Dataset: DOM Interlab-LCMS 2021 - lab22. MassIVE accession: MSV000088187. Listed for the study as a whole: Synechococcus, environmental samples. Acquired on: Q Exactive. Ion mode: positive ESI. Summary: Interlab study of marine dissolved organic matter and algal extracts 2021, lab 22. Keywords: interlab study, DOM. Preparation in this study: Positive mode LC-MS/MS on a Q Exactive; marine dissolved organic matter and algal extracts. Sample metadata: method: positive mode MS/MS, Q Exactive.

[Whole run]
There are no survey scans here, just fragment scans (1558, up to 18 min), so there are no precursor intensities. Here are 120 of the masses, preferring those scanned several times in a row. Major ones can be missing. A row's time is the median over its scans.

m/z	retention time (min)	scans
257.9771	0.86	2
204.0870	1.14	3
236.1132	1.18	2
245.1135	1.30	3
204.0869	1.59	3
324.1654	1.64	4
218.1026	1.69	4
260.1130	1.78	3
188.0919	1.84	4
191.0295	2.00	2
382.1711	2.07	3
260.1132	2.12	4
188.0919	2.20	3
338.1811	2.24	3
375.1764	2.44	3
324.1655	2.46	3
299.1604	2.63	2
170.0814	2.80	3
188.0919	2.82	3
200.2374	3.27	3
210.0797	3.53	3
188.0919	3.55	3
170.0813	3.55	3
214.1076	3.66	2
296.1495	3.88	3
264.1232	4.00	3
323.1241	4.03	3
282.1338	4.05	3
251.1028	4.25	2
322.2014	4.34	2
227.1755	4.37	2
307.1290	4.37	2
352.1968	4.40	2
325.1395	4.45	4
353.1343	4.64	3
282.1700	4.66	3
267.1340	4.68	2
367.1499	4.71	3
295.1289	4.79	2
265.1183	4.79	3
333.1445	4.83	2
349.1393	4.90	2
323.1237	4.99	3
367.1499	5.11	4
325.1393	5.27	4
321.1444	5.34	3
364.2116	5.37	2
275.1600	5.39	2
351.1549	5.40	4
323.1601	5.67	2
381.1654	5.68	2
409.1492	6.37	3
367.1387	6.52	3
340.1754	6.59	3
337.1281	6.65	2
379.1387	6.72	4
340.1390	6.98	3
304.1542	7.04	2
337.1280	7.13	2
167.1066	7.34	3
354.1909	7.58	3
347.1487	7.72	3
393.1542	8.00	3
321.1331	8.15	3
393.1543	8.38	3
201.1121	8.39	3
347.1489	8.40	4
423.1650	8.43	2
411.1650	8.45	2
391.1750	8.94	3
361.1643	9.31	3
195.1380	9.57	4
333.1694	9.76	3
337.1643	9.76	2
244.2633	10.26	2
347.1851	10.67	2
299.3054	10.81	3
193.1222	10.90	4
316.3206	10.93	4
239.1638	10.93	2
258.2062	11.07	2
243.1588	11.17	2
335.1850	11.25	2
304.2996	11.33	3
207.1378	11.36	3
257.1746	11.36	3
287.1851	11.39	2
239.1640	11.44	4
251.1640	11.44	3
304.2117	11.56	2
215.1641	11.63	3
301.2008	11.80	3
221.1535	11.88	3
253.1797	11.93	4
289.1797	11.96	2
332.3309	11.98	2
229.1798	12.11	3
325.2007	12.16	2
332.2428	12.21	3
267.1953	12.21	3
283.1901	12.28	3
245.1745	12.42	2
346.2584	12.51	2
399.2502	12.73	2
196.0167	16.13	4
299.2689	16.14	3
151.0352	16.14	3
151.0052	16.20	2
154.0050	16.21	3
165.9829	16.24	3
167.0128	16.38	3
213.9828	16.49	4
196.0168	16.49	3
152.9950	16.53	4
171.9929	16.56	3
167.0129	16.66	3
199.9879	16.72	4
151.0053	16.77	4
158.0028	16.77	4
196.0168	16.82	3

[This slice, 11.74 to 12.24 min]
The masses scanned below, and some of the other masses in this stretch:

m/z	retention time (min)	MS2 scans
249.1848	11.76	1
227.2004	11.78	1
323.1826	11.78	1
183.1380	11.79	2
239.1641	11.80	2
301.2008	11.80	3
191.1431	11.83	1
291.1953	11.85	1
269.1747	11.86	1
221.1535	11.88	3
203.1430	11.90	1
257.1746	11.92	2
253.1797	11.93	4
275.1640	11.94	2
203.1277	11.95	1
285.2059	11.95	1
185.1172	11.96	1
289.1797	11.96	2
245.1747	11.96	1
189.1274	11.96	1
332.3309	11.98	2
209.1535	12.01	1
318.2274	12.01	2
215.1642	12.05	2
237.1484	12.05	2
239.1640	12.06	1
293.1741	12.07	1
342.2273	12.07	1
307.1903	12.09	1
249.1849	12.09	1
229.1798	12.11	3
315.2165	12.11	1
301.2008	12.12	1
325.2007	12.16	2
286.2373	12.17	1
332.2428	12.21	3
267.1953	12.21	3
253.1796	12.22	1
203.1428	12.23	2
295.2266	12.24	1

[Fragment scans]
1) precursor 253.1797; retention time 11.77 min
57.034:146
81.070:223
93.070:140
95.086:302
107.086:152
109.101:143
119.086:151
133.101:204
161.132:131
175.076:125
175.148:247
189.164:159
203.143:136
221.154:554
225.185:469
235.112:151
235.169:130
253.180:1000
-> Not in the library, but it fragments like Methyl jasmonate (CCC=CCC1C(=O)CCC1CC(=O)OC) offset by +28.0313 = +C2H4. Ion C15H25O3+, neutral C15H24O3. The formula is firmer than the structure.
Peaks:
- 253.180 = precursor
- 235.169 = C15H23O2+ (H2O lost)
- 221.154 = C14H21O2+ (CH4O lost)
- 203.143 = C14H19O+
- 189.164 = C14H21+ (CH2O2 + H2O lost)
- 175.148 = C13H19+ (C2H6O3 lost)
- 161.132 = C12H17+ (C3H8O3 lost)
- 133.101 = C10H13+
- 119.086 = C9H11+
- 109.101 = C8H13+
- 107.086 = C8H11+
- 95.086 = C7H11+
- 93.070 = C7H9+
- 81.070 = C6H9+
- 57.034 = C3H5O+

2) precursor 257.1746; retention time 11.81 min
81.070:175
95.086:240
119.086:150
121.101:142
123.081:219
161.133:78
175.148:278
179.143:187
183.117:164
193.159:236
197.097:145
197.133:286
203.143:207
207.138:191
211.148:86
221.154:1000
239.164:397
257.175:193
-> Composition C14H25O4+; not identified further.
Peaks:
- 257.175 = precursor
- 239.164 = C14H23O3+ (H2O lost)
- 221.154 = C14H21O2+ (2 H2O lost)
- 207.138 = C13H19O2+
- 203.143 = C14H19O+ (3 H2O lost)
- 193.159 = C13H21O+ (CH2O2 + H2O lost)
- 179.143 = C12H19O+ (C2H6O3 lost)
- 175.148 = C13H19+
- 161.133 = C12H17+
- 123.081 = C8H11O+
- 121.101 = C9H13+
- 119.086 = C9H11+
- 95.086 = C7H11+
- 81.070 = C6H9+

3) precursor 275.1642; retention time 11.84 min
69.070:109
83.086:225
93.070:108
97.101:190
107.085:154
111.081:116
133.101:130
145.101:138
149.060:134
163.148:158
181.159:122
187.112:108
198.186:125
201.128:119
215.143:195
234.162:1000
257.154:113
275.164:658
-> Composition C17H23O3+; not identified further.
Peaks:
- 275.164 = precursor
- 257.154 = C17H21O2+ (H2O lost)
- 234.162 = C15H22O2+•
- 215.143 = C15H19O+ (C2H4O2 lost)
- 201.128 = C14H17O+ (C3H6O2 lost)
- 187.112 = C13H15O+ (C4H8O2 lost)
- 163.148 = C12H19+
- 149.060 = C9H9O2+
- 145.101 = C11H13+
- 133.101 = C10H13+
- 111.081 = C7H11O+
- 107.085 = C8H11+
- 97.101 = C7H13+
- 93.070 = C7H9+
- 83.086 = C6H11+
- 69.070 = C5H9+

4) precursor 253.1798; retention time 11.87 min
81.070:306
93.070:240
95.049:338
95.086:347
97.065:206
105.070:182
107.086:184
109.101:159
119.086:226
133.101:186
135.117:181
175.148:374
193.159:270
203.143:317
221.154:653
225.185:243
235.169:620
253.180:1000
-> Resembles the [M+H]+ spectrum of Methyl jasmonate (CCC=CCC1C(=O)CCC1CC(=O)OC, m/z 225.1485); the precursor differs by +C2H4. Likely C15H24O3, observed as [M+H]+. The scaffold is a hypothesis.
Peaks:
- 253.180 = precursor
- 235.169 = C15H23O2+ (H2O lost)
- 221.154 = C14H21O2+ (CH4O lost)
- 203.143 = C14H19O+
- 193.159 = C13H21O+ (C2H4O2 lost)
- 175.148 = C13H19+ (C2H6O3 lost)
- 135.117 = C10H15+
- 133.101 = C10H13+
- 119.086 = C9H11+
- 109.101 = C8H13+
- 107.086 = C8H11+
- 105.070 = C8H9+
- 97.065 = C6H9O+
- 95.086 = C7H11+
- 95.049 = C6H7O+
- 93.070 = C7H9+
- 81.070 = C6H9+

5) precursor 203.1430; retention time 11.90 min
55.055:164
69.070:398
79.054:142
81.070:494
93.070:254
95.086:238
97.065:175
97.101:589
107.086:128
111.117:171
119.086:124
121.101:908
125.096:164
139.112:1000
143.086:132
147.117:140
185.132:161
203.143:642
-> Composition C14H19O+; not identified further.
Peaks:
- 203.143 = precursor
- 185.132 = C14H17+ (H2O lost)
- 147.117 = C11H15+ (C3H4O lost)
- 143.086 = C11H11+ (C3H8O lost)
- 139.112 = C9H15O+ (C5H4 lost)
- 125.096 = C8H13O+ (C6H6 lost)
- 121.101 = C9H13+ (C5H6O lost)
- 119.086 = C9H11+ (C5H8O lost)
- 111.117 = C8H15+ (C6H4O lost)
- 107.086 = C8H11+ (C6H8O lost)
- 97.101 = C7H13+
- 97.065 = C6H9O+
- 95.086 = C7H11+
- 93.070 = C7H9+
- 81.070 = C6H9+
- 79.054 = C6H7+
- 69.070 = C5H9+
- 55.055 = C4H7+

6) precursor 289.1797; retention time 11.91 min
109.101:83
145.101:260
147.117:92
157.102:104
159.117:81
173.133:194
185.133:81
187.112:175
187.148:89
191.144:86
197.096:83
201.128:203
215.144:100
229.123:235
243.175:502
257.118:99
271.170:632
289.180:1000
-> Composition C18H25O3+; not identified further.
Peaks:
- 289.180 = precursor
- 271.170 = C18H23O2+ (H2O lost)
- 243.175 = C17H23O+ (CH2O2 lost)
- 229.123 = C15H17O2+ (C3H8O lost)
- 215.144 = C15H19O+ (C3H6O2 lost)
- 201.128 = C14H17O+ (C4H8O2 lost)
- 191.144 = C13H19O+ (C5H6O2 lost)
- 187.148 = C14H19+
- 187.112 = C13H15O+
- 185.133 = C14H17+
- 173.133 = C13H17+
- 159.117 = C12H15+
- 157.102 = C12H13+
- 147.117 = C11H15+
- 145.101 = C11H13+
- 109.101 = C8H13+

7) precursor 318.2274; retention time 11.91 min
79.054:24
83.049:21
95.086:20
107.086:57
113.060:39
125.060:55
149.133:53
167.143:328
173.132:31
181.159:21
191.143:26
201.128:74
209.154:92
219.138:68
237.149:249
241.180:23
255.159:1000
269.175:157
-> Composition C16H32NO5+; not identified further.
Peaks:
- 269.175 = C15H25O4+
- 255.159 = C14H23O4+
- 237.149 = C14H21O3+
- 219.138 = C14H19O2+
- 209.154 = C13H21O2+
- 201.128 = C14H17O+
- 167.143 = C11H19O+
- 149.133 = C11H17+
- 125.060 = C7H9O2+
- 107.086 = C8H11+

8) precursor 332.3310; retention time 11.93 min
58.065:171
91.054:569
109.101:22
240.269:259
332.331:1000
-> Composition C23H42N+; not identified further.
Peaks:
- 332.331 = precursor
- 240.269 = C16H34N+ (C7H8 lost)
- 91.054 = C7H7+
- 58.065 = C3H8N+

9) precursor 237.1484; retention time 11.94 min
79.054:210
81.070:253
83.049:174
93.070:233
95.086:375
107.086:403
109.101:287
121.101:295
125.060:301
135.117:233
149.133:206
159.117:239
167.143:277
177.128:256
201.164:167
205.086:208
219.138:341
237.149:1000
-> Composition C14H21O3+; not identified further. Possibly formed in the source.
Peaks:
- 237.149 = precursor
- 219.138 = C14H19O2+ (H2O lost)
- 177.128 = C12H17O+ (C2H4O2 lost)
- 167.143 = C11H19O+ (C3H2O2 lost)
- 159.117 = C12H15+ (C2H6O3 lost)
- 149.133 = C11H17+ (C3H4O3 lost)
- 135.117 = C10H15+
- 125.060 = C7H9O2+
- 121.101 = C9H13+
- 109.101 = C8H13+
- 107.086 = C8H11+
- 95.086 = C7H11+
- 93.070 = C7H9+
- 83.049 = C5H7O+
- 81.070 = C6H9+
- 79.054 = C6H7+

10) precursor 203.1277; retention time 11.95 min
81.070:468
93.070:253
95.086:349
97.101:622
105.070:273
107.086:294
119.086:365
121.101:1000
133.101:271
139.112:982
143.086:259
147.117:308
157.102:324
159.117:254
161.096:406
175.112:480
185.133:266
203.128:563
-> Composition C10H19O4+; not identified further.
Peaks:
- 203.128 = precursor
- 139.112 = C9H15O+ (CH2O2 + H2O lost)
- 121.101 = C9H13+
- 119.086 = C9H11+
- 107.086 = C8H11+
- 105.070 = C8H9+
- 97.101 = C7H13+
- 95.086 = C7H11+
- 93.070 = C7H9+
- 81.070 = C6H9+

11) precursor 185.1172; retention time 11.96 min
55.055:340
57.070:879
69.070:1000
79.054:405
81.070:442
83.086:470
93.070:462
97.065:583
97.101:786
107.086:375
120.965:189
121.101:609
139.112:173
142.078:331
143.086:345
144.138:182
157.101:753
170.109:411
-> Composition C10H17O3+; not identified further.
Peaks:
- 139.112 = C9H15O+ (CH2O2 lost)
- 121.101 = C9H13+ (CH2O2 + H2O lost)
- 107.086 = C8H11+ (C2H6O3 lost)
- 97.101 = C7H13+ (C3H4O3 lost)
- 97.065 = C6H9O+ (C4H8O2 lost)
- 93.070 = C7H9+ (C3H8O3 lost)
- 83.086 = C6H11+
- 81.070 = C6H9+
- 79.054 = C6H7+
- 69.070 = C5H9+
- 57.070 = C4H9+
- 55.055 = C4H7+

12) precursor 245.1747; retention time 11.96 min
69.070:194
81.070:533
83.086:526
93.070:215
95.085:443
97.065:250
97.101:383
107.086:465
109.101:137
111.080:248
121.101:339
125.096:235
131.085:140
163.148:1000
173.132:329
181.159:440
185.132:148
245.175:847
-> [M+H]+, C13H24O4, O=C(O)CCCCCCCCCCCC(=O)O, Brassylic acid [level 2] Lipid shorthand: FA 13:1;O2. The spectrum does not place double bonds or branches.
Peaks:
- 245.175 = precursor
- 181.159 = C12H21O+ (CH2O2 + H2O lost)
- 173.132 = C13H17+
- 163.148 = C12H19+
- 131.085 = C10H11+
- 125.096 = C8H13O+
- 121.101 = C9H13+
- 111.080 = C7H11O+
- 109.101 = C8H13+
- 107.086 = C8H11+
- 97.101 = C7H13+
- 97.065 = C6H9O+
- 95.085 = C7H11+
- 93.070 = C7H9+
- 83.086 = C6H11+
- 81.070 = C6H9+
- 69.070 = C5H9+

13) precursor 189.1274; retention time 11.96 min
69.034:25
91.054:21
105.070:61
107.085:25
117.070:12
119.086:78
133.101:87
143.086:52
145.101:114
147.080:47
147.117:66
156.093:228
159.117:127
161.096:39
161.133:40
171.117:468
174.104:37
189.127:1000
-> Composition C13H17O+; not identified further.
Peaks:
- 189.127 = precursor
- 171.117 = C13H15+ (H2O lost)
- 161.133 = C12H17+ (CO lost)
- 161.096 = C11H13O+ (C2H4 lost)
- 159.117 = C12H15+ (CH2O lost)
- 156.093 = C12H12+•
- 147.117 = C11H15+ (C2H2O lost)
- 147.080 = C10H11O+ (C3H6 lost)
- 145.101 = C11H13+ (C2H4O lost)
- 143.086 = C11H11+ (C2H6O lost)
- 133.101 = C10H13+ (C3H4O lost)
- 119.086 = C9H11+ (C4H6O lost)
- 107.085 = C8H11+ (C5H6O lost)
- 105.070 = C8H9+ (C5H8O lost)
- 91.054 = C7H7+ (C6H10O lost)
- 69.034 = C4H5O+

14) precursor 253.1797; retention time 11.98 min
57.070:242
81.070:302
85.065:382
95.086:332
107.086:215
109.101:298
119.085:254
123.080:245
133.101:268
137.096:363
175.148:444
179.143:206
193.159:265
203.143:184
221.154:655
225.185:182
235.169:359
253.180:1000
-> Composition C15H25O3+; not identified further.
Peaks:
- 253.180 = precursor
- 235.169 = C15H23O2+ (H2O lost)
- 225.185 = C14H25O2+ (CO lost)
- 221.154 = C14H21O2+ (CH4O lost)
- 203.143 = C14H19O+
- 193.159 = C13H21O+ (C2H4O2 lost)
- 179.143 = C12H19O+ (C3H6O2 lost)
- 175.148 = C13H19+ (C2H6O3 lost)
- 137.096 = C9H13O+
- 133.101 = C10H13+
- 123.080 = C8H11O+
- 119.085 = C9H11+
- 109.101 = C8H13+
- 107.086 = C8H11+
- 95.086 = C7H11+
- 85.065 = C5H9O+
- 81.070 = C6H9+
- 57.070 = C4H9+

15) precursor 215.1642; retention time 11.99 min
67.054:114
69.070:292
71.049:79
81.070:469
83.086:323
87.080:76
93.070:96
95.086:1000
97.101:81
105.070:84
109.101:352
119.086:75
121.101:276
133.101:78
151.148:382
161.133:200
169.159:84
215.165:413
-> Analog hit: Dodecanedioic acid | O=C(O)CCCCCCCCCCC(=O)O | [M+H-H2O]+ | delta +2.0157 | +H2. That gives C12H23O3+. Reads as two more hydrogens (a reduced form). The formula is firmer than the structure.
Peaks:
- 215.165 = precursor
- 169.159 = C11H21O+ (CH2O2 lost)
- 161.133 = C12H17+ (3 H2O lost)
- 151.148 = C11H19+ (CH2O2 + H2O lost)
- 133.101 = C10H13+
- 121.101 = C9H13+
- 119.086 = C9H11+
- 109.101 = C8H13+
- 105.070 = C8H9+
- 97.101 = C7H13+
- 95.086 = C7H11+
- 93.070 = C7H9+
- 87.080 = C5H11O+
- 83.086 = C6H11+
- 81.070 = C6H9+
- 71.049 = C4H7O+
- 69.070 = C5H9+
- 67.054 = C5H7+

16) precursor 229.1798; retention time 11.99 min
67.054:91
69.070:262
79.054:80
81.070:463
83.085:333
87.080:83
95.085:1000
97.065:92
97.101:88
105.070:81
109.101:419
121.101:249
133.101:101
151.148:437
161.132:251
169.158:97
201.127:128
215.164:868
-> C13H25O3+; most likely C13H24O3 as [M+H]+. No structure assigned. Likely class: Fatty Acyls.
Peaks:
- 215.164 = C12H23O3+ (CH2 lost)
- 169.158 = C11H21O+ (C2H4O2 lost)
- 161.132 = C12H17+
- 151.148 = C11H19+ (C2H6O3 lost)
- 133.101 = C10H13+
- 121.101 = C9H13+
- 109.101 = C8H13+
- 105.070 = C8H9+
- 97.101 = C7H13+
- 97.065 = C6H9O+
- 95.085 = C7H11+
- 87.080 = C5H11O+
- 83.085 = C6H11+
- 81.070 = C6H9+
- 79.054 = C6H7+
- 69.070 = C5H9+
- 67.054 = C5H7+

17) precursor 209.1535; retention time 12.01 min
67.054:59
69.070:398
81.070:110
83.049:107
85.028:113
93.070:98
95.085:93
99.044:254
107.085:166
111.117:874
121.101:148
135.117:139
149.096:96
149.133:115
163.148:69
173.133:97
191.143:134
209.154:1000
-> Composition C13H21O2+; not identified further.
Peaks:
- 209.154 = precursor
- 191.143 = C13H19O+ (H2O lost)
- 173.133 = C13H17+ (2 H2O lost)
- 163.148 = C12H19+ (CH2O2 lost)
- 149.133 = C11H17+ (C2H4O2 lost)
- 149.096 = C10H13O+ (C3H8O lost)
- 135.117 = C10H15+ (C3H6O2 lost)
- 121.101 = C9H13+ (C4H8O2 lost)
- 111.117 = C8H15+ (C5H6O2 lost)
- 107.085 = C8H11+
- 99.044 = C5H7O2+
- 95.085 = C7H11+
- 93.070 = C7H9+
- 85.028 = C4H5O2+
- 83.049 = C5H7O+
- 81.070 = C6H9+
- 69.070 = C5H9+
- 67.054 = C5H7+

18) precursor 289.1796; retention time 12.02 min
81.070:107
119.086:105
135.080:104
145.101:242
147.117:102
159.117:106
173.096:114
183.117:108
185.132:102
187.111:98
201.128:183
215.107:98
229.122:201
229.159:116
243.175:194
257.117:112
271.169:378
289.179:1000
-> Composition C18H25O3+; not identified further.
Peaks:
- 289.179 = precursor
- 271.169 = C18H23O2+ (H2O lost)
- 243.175 = C17H23O+ (CH2O2 lost)
- 229.159 = C16H21O+ (C2H4O2 lost)
- 229.122 = C15H17O2+ (C3H8O lost)
- 215.107 = C14H15O2+ (C4H10O lost)
- 201.128 = C14H17O+ (C4H8O2 lost)
- 187.111 = C13H15O+
- 185.132 = C14H17+
- 183.117 = C14H15+
- 173.096 = C12H13O+
- 159.117 = C12H15+
- 147.117 = C11H15+
- 145.101 = C11H13+
- 135.080 = C9H11O+
- 119.086 = C9H11+
- 81.070 = C6H9+

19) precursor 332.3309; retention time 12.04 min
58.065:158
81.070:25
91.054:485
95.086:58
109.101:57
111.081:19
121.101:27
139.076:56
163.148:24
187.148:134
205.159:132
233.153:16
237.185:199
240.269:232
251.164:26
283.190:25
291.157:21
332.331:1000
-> Composition C23H42N+; not identified further. Likely class: Benzene and substituted derivatives.
Peaks:
- 332.331 = precursor
- 240.269 = C16H34N+ (C7H8 lost)
- 163.148 = C12H19+
- 121.101 = C9H13+
- 109.101 = C8H13+
- 95.086 = C7H11+
- 91.054 = C7H7+
- 81.070 = C6H9+
- 58.065 = C3H8N+

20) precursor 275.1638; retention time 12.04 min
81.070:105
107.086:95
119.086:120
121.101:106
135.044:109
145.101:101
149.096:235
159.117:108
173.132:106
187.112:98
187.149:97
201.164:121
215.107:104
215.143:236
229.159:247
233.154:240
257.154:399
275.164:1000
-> Composition C17H23O3+; not identified further.
Peaks:
- 275.164 = precursor
- 257.154 = C17H21O2+ (H2O lost)
- 233.154 = C15H21O2+ (C2H2O lost)
- 229.159 = C16H21O+ (CH2O2 lost)
- 215.143 = C15H19O+ (C2H4O2 lost)
- 215.107 = C14H15O2+ (C3H8O lost)
- 201.164 = C15H21+ (C2H2O3 lost)
- 187.149 = C14H19+ (C3H4O3 lost)
- 187.112 = C13H15O+ (C4H8O2 lost)
- 173.132 = C13H17+
- 159.117 = C12H15+
- 149.096 = C10H13O+
- 145.101 = C11H13+
- 135.044 = C8H7O2+
- 121.101 = C9H13+
- 119.086 = C9H11+
- 107.086 = C8H11+
- 81.070 = C6H9+

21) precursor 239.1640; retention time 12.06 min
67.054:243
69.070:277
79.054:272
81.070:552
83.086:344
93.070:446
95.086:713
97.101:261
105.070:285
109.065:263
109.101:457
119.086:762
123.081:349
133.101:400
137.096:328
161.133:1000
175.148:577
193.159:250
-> Composition C14H23O3+; not identified further.
Peaks:
- 193.159 = C13H21O+ (CH2O2 lost)
- 175.148 = C13H19+ (CH2O2 + H2O lost)
- 161.133 = C12H17+ (C2H6O3 lost)
- 137.096 = C9H13O+
- 133.101 = C10H13+
- 123.081 = C8H11O+
- 119.086 = C9H11+
- 109.101 = C8H13+
- 109.065 = C7H9O+
- 105.070 = C8H9+
- 97.101 = C7H13+
- 95.086 = C7H11+
- 93.070 = C7H9+
- 83.086 = C6H11+
- 81.070 = C6H9+
- 79.054 = C6H7+
- 69.070 = C5H9+
- 67.054 = C5H7+

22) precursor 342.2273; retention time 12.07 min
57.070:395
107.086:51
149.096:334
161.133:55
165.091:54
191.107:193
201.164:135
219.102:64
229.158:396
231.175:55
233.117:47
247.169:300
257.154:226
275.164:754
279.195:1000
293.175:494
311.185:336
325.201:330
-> C18H32NO5+; most likely C18H28O5 as [M+NH4]+. No structure assigned.
Peaks:
- 325.201 = C18H29O5+ (NH3 lost)
- 311.185 = C17H27O5+ (CH5N lost)
- 293.175 = C17H25O4+
- 279.195 = C17H27O3+ (CH5NO2 lost)
- 275.164 = C17H23O3+
- 257.154 = C17H21O2+
- 247.169 = C16H23O2+
- 231.175 = C16H23O+
- 229.158 = C16H21O+
- 201.164 = C15H21+
- 165.091 = C10H13O2+
- 161.133 = C12H17+
- 149.096 = C10H13O+
- 107.086 = C8H11+
- 57.070 = C4H9+

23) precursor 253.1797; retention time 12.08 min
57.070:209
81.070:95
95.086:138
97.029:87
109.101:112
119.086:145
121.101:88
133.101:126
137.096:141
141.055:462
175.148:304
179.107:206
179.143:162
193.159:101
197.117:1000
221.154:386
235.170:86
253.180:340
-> C15H25O3+; most likely C15H24O3 as [M+H]+. No structure assigned.
Peaks:
- 253.180 = precursor
- 235.170 = C15H23O2+ (H2O lost)
- 221.154 = C14H21O2+ (CH4O lost)
- 197.117 = C11H17O3+ (C4H8 lost)
- 193.159 = C13H21O+ (C2H4O2 lost)
- 179.143 = C12H19O+ (C3H6O2 lost)
- 179.107 = C11H15O2+ (C4H10O lost)
- 175.148 = C13H19+ (C2H6O3 lost)
- 141.055 = C7H9O3+
- 137.096 = C9H13O+
- 133.101 = C10H13+
- 121.101 = C9H13+
- 119.086 = C9H11+
- 109.101 = C8H13+
- 97.029 = C5H5O2+
- 95.086 = C7H11+
- 81.070 = C6H9+
- 57.070 = C4H9+

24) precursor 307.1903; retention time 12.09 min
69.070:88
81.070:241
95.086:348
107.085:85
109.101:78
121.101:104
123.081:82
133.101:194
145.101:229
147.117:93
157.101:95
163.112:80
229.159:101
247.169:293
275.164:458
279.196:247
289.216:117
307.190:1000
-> Composition C18H27O4+; not identified further.
Peaks:
- 307.190 = precursor
- 279.196 = C17H27O3+ (CO lost)
- 275.164 = C17H23O3+ (CH4O lost)
- 247.169 = C16H23O2+ (C2H4O2 lost)
- 229.159 = C16H21O+ (C2H6O3 lost)
- 163.112 = C11H15O+
- 157.101 = C12H13+
- 147.117 = C11H15+
- 145.101 = C11H13+
- 133.101 = C10H13+
- 123.081 = C8H11O+
- 121.101 = C9H13+
- 109.101 = C8H13+
- 107.085 = C8H11+
- 95.086 = C7H11+
- 81.070 = C6H9+
- 69.070 = C5H9+

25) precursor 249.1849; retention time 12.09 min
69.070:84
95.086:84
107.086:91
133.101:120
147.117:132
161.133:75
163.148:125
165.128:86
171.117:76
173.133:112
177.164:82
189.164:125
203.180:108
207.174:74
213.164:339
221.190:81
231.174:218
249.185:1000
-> Composition C16H25O2+; not identified further.
Peaks:
- 249.185 = precursor
- 231.174 = C16H23O+ (H2O lost)
- 221.190 = C15H25O+ (CO lost)
- 213.164 = C16H21+ (2 H2O lost)
- 207.174 = C14H23O+ (C2H2O lost)
- 203.180 = C15H23+ (CH2O2 lost)
- 189.164 = C14H21+ (C2H4O2 lost)
- 177.164 = C13H21+ (C3H4O2 lost)
- 173.133 = C13H17+ (C3H8O2 lost)
- 171.117 = C13H15+
- 165.128 = C11H17O+ (C5H8O lost)
- 163.148 = C12H19+ (C4H6O2 lost)
- 161.133 = C12H17+ (C4H8O2 lost)
- 147.117 = C11H15+
- 133.101 = C10H13+
- 107.086 = C8H11+
- 95.086 = C7H11+
- 69.070 = C5H9+

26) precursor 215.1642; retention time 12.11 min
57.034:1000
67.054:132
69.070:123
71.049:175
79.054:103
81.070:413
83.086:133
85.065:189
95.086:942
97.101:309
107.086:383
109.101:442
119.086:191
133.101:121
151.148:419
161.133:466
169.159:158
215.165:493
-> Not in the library, but it fragments like 10-Hydroxydecanoic acid (O=C(O)CCCCCCCCCO) offset by +26.0157 = +C2H2. Formula C12H22O3, [M+H]+. The formula is firmer than the structure.
Peaks:
- 215.165 = precursor
- 161.133 = C12H17+ (3 H2O lost)
- 133.101 = C10H13+
- 119.086 = C9H11+
- 109.101 = C8H13+
- 107.086 = C8H11+
- 97.101 = C7H13+
- 95.086 = C7H11+
- 85.065 = C5H9O+
- 83.086 = C6H11+
- 81.070 = C6H9+
- 79.054 = C6H7+
- 71.049 = C4H7O+
- 69.070 = C5H9+
- 67.054 = C5H7+
- 57.034 = C3H5O+

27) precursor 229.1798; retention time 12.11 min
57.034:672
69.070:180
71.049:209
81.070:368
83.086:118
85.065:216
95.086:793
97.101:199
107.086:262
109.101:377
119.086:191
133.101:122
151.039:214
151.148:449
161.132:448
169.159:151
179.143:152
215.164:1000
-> C13H25O3+; most likely C13H24O3 as [M+H]+. No structure assigned. Likely class: Fatty Acyls.
Peaks:
- 215.164 = C12H23O3+ (CH2 lost)
- 179.143 = C12H19O+
- 169.159 = C11H21O+ (C2H4O2 lost)
- 161.132 = C12H17+
- 151.148 = C11H19+ (C2H6O3 lost)
- 133.101 = C10H13+
- 119.086 = C9H11+
- 109.101 = C8H13+
- 107.086 = C8H11+
- 97.101 = C7H13+
- 95.086 = C7H11+
- 85.065 = C5H9O+
- 83.086 = C6H11+
- 81.070 = C6H9+
- 71.049 = C4H7O+
- 69.070 = C5H9+
- 57.034 = C3H5O+

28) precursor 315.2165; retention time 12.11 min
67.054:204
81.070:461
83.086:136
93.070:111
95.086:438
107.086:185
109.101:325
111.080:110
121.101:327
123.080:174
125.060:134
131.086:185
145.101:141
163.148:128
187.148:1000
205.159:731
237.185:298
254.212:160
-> C17H31O5+; most likely C17H30O5 as [M+H]+. No structure assigned.
Peaks:
- 237.185 = C15H25O2+ (C2H6O3 lost)
- 205.159 = C14H21O+
- 187.148 = C14H19+
- 163.148 = C12H19+
- 145.101 = C11H13+
- 131.086 = C10H11+
- 125.060 = C7H9O2+
- 123.080 = C8H11O+
- 121.101 = C9H13+
- 111.080 = C7H11O+
- 109.101 = C8H13+
- 107.086 = C8H11+
- 95.086 = C7H11+
- 93.070 = C7H9+
- 83.086 = C6H11+
- 81.070 = C6H9+
- 67.054 = C5H7+

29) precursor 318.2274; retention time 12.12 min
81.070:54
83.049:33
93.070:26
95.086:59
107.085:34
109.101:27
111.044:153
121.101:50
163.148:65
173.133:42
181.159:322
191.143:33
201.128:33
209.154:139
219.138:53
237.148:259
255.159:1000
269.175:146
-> Composition C16H32NO5+; not identified further.
Peaks:
- 269.175 = C15H25O4+
- 255.159 = C14H23O4+
- 237.148 = C14H21O3+
- 219.138 = C14H19O2+
- 209.154 = C13H21O2+
- 181.159 = C12H21O+
- 173.133 = C13H17+
- 163.148 = C12H19+
- 121.101 = C9H13+
- 111.044 = C6H7O2+
- 95.086 = C7H11+
- 81.070 = C6H9+

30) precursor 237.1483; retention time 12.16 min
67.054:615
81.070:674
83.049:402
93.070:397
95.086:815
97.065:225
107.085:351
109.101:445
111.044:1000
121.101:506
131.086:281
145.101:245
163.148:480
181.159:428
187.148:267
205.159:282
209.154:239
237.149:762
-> Composition C14H21O3+; not identified further.
Peaks:
- 237.149 = precursor
- 209.154 = C13H21O2+ (CO lost)
- 181.159 = C12H21O+ (C2O2 lost)
- 163.148 = C12H19+ (C2H2O3 lost)
- 145.101 = C11H13+ (C3H8O3 lost)
- 131.086 = C10H11+
- 121.101 = C9H13+
- 111.044 = C6H7O2+
- 109.101 = C8H13+
- 107.085 = C8H11+
- 97.065 = C6H9O+
- 95.086 = C7H11+
- 93.070 = C7H9+
- 83.049 = C5H7O+
- 81.070 = C6H9+
- 67.054 = C5H7+

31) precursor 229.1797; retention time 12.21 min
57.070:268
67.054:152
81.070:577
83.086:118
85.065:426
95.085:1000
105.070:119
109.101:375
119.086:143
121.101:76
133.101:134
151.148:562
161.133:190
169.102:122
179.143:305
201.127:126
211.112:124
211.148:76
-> C13H25O3+; most likely C13H24O3 as [M+H]+. No structure assigned.
Peaks:
- 179.143 = C12H19O+
- 161.133 = C12H17+
- 151.148 = C11H19+ (C2H6O3 lost)
- 133.101 = C10H13+
- 121.101 = C9H13+
- 119.086 = C9H11+
- 109.101 = C8H13+
- 105.070 = C8H9+
- 95.085 = C7H11+
- 85.065 = C5H9O+
- 83.086 = C6H11+
- 81.070 = C6H9+
- 67.054 = C5H7+
- 57.070 = C4H9+

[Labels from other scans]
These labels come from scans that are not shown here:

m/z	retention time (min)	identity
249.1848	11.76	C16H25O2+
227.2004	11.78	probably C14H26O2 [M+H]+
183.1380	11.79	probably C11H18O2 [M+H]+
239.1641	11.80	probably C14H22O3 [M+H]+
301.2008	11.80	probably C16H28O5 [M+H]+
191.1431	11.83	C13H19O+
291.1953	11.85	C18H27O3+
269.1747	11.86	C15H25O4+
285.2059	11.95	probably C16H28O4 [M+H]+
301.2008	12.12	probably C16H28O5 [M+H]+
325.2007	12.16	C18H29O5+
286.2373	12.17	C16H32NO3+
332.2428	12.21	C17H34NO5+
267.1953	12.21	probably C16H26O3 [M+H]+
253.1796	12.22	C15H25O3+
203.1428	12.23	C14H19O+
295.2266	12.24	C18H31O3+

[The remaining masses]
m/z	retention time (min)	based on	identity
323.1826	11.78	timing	probably [M+Na]+ of the molecule that gives 301.2008 (C16H28O5)
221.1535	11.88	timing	probably [M+H-H2O]+ of the molecule that gives 239.1641 (C14H22O3)
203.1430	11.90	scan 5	C14H19O+
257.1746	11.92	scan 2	C14H25O4+
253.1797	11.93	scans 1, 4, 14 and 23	probably C15H24O3 [M+H]+
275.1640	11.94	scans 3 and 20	C17H23O3+
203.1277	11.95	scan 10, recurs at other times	C10H19O4+ (perhaps background, or a peak's tail)
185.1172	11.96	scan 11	C10H17O3+
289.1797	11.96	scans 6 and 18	C18H25O3+
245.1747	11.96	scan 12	putatively Brassylic acid or an isomer, C13H24O4 [M+H]+, usually a lab contaminant
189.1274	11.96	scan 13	C13H17O+
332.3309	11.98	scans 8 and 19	C23H42N+
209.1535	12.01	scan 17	C13H21O2+
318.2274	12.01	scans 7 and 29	C16H32NO5+
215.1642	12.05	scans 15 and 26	probably C12H22O3 [M+H]+
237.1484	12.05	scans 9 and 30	C14H21O3+
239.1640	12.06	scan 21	C14H23O3+
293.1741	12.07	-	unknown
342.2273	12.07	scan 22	probably C18H28O5 [M+NH4]+
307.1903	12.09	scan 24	C18H27O4+
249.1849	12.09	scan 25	C16H25O2+
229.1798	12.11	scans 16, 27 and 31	probably C13H24O3 [M+H]+
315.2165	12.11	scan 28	probably C17H30O5 [M+H]+

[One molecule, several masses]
- At 11.80 min, 2 masses probably come from one molecule, C14H22O3: 239.1641 [M+H]+ and 221.1535 [M+H-H2O]+.
- At 11.80 min, 2 masses probably come from one molecule, C16H28O5: 301.2008 [M+H]+ and 323.1826 [M+Na]+.